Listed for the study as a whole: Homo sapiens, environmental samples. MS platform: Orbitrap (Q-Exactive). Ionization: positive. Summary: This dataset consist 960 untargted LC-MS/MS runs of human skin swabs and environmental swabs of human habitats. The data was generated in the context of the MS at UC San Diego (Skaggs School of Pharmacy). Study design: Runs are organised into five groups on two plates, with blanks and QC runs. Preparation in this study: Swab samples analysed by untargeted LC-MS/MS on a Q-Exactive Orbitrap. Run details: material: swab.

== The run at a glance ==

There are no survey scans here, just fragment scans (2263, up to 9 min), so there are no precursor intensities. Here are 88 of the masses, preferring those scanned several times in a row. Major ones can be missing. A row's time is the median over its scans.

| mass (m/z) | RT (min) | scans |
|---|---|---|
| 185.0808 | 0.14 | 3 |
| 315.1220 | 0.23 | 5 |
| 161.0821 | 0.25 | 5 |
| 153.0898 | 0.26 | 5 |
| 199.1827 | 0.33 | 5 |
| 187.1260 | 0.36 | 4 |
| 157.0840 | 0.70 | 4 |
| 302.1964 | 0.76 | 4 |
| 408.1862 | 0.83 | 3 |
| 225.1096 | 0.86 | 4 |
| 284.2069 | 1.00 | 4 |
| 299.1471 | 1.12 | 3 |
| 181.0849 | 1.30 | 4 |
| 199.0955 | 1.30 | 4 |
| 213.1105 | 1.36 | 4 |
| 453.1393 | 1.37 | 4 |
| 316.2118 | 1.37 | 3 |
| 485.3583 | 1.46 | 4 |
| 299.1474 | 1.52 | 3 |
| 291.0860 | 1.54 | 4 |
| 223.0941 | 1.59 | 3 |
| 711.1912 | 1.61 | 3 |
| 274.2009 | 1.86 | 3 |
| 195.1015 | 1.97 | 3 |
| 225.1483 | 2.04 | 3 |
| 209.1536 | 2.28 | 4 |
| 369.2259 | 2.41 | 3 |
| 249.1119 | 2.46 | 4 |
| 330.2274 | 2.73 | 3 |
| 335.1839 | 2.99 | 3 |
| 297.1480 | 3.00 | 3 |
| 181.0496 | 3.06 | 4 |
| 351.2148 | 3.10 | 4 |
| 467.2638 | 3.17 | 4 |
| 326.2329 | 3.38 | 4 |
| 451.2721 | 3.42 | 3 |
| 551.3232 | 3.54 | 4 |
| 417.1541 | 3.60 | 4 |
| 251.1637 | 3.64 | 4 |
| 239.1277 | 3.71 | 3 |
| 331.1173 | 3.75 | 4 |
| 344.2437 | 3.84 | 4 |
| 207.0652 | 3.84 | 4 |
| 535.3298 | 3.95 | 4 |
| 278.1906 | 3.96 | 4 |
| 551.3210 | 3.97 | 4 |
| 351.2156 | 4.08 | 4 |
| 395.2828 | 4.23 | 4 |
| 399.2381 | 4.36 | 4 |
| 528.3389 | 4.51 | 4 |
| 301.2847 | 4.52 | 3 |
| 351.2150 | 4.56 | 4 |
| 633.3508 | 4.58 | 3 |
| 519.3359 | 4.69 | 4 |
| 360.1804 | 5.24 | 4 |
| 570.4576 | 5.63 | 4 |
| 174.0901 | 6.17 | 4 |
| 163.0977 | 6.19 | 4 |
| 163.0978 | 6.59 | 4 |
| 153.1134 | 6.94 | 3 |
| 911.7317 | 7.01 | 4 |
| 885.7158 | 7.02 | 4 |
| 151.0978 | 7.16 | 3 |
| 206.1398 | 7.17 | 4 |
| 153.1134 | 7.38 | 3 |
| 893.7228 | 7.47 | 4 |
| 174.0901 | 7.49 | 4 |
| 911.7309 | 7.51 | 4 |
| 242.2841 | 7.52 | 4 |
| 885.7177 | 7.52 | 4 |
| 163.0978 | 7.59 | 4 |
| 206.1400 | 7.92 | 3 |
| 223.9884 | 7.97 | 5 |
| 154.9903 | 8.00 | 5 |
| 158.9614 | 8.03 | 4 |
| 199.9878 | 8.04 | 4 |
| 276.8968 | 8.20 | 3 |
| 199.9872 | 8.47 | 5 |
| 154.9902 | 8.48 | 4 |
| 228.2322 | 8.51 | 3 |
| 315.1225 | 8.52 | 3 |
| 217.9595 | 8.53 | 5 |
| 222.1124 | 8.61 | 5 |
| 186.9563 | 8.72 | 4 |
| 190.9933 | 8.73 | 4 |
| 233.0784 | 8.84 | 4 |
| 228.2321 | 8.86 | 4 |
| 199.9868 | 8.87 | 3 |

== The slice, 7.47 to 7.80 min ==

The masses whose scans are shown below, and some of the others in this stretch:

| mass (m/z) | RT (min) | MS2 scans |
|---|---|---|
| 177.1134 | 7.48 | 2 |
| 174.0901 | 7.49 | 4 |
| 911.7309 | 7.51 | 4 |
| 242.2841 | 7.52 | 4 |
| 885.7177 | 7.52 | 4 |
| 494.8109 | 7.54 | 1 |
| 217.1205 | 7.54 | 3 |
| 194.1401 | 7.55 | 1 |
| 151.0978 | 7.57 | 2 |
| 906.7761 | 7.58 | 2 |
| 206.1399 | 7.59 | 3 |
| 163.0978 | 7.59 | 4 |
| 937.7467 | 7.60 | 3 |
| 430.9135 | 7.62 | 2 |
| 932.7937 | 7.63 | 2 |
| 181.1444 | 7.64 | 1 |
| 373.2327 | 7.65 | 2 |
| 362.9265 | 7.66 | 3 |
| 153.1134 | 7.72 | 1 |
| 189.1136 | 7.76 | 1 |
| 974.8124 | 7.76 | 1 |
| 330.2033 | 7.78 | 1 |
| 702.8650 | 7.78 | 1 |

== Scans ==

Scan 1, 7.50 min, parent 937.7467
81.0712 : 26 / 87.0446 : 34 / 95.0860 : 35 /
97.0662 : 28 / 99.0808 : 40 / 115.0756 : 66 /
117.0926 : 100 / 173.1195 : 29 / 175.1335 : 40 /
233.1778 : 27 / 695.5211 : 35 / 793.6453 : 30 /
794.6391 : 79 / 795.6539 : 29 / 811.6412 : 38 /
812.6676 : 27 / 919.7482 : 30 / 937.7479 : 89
Composition C57H102NaO8+; not identified further. This scan alone may not settle the call.

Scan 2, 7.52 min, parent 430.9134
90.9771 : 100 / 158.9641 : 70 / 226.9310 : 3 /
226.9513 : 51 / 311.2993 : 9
Likely salt cluster ion. (p = 0.84)

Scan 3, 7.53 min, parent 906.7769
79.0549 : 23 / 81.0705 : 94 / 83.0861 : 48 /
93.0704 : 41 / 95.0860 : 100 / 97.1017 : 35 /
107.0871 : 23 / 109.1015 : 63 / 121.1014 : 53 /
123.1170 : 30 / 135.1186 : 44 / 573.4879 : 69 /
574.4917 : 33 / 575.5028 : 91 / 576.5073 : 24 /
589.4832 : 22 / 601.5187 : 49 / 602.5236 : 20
Tentative composition C55H104NO8+. (p = 0.54).
Peaks: 79.0549: C6H7+; 81.0705: C6H9+; 83.0861: C6H11+; 93.0704: C7H9+; 95.0860: C7H11+; 97.1017: C7H13+; 109.1015: C8H13+; 121.1014: C9H13+; 123.1170: C9H15+; 573.4879: C37H65O4+; 575.5028: C37H67O4+; 589.4832: C37H65O5+; 601.5187: C39H69O4+

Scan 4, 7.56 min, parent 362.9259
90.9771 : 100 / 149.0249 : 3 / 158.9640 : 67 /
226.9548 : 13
Likely salt cluster ion. (p = 0.94)

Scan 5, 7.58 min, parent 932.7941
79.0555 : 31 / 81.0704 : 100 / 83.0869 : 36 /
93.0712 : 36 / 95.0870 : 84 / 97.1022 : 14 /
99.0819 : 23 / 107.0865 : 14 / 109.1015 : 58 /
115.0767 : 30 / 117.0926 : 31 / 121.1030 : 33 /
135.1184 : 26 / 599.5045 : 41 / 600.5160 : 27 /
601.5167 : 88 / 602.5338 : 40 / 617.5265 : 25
Tentative composition C57H106NO8+. This scan alone may not settle the call.

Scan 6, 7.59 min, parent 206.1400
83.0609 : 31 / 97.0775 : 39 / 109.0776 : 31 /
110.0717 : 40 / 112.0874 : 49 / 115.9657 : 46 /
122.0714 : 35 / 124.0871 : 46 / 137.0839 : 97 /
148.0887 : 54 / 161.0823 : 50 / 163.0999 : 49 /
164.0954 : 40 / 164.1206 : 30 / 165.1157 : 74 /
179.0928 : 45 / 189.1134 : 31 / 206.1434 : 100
Mass differences fit NH3 to 189.1134, C2H7N to 161.0823. Low-mass fragments fit 161.0823 C8H9N4+, 124.0871 C6H10N3+, 122.0714 C6H8N3+, 83.0609 C4H7N2+.

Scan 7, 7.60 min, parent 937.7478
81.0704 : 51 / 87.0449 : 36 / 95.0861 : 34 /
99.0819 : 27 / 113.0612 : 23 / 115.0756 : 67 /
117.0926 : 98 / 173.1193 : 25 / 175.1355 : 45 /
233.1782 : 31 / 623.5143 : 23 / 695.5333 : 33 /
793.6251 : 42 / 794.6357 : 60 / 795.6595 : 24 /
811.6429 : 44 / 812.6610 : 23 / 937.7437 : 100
Composition C57H102NaO8+; not identified further. This scan alone may not settle the call.

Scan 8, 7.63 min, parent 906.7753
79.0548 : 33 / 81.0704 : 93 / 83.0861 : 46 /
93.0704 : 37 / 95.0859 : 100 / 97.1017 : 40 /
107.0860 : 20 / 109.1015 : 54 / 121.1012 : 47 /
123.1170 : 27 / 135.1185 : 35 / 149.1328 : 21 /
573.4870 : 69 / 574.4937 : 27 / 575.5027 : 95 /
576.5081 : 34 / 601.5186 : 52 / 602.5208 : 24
Tentative composition C55H104NO8+. (p = 0.54).
Peaks: 79.0548: C6H7+; 81.0704: C6H9+; 83.0861: C6H11+; 93.0704: C7H9+; 95.0859: C7H11+; 97.1017: C7H13+; 107.0860: C8H11+; 109.1015: C8H13+; 121.1012: C9H13+; 123.1170: C9H15+; 149.1328: C11H17+; 573.4870: C37H65O4+; 574.4937: C37H66O4+•; 575.5027: C37H67O4+; 601.5186: C39H69O4+

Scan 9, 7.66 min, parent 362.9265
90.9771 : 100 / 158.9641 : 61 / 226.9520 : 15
Likely salt cluster ion. (p = 0.94)

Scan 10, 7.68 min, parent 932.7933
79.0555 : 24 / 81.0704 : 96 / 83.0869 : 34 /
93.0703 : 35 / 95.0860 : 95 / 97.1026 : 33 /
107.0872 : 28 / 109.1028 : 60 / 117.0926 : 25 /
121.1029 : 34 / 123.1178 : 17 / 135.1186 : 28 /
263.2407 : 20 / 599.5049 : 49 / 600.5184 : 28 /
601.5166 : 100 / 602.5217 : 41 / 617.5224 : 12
Tentative composition C57H106NO8+. This scan alone may not settle the call.

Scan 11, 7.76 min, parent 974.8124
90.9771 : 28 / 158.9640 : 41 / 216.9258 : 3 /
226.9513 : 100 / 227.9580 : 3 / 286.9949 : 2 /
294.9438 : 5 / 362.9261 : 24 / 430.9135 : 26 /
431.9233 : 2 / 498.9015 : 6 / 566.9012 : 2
Likely salt cluster ion. (p = 0.88)

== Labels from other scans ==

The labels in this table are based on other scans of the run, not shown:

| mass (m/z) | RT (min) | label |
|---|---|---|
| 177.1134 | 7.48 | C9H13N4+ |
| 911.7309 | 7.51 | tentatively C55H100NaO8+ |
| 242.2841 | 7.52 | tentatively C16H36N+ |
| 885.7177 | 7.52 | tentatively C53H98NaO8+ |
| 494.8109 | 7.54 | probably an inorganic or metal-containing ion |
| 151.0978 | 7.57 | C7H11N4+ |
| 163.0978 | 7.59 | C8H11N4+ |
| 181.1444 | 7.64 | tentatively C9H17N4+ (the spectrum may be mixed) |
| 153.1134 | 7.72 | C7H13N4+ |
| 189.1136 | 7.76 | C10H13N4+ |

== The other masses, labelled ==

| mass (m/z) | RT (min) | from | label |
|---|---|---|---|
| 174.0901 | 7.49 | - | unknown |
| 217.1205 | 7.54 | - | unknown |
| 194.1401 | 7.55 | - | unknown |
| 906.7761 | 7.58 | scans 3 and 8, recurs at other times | tentatively C55H104NO8+ (perhaps background, or a peak's tail) |
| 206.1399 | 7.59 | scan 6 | unknown |
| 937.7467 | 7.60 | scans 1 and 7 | probably C57H102NaO8+ |
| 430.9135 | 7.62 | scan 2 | probably a salt cluster ion |
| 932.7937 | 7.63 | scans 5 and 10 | tentatively C57H106NO8+ |
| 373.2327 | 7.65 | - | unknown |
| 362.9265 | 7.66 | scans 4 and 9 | probably a salt cluster ion |
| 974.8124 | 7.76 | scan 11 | probably a salt cluster ion |
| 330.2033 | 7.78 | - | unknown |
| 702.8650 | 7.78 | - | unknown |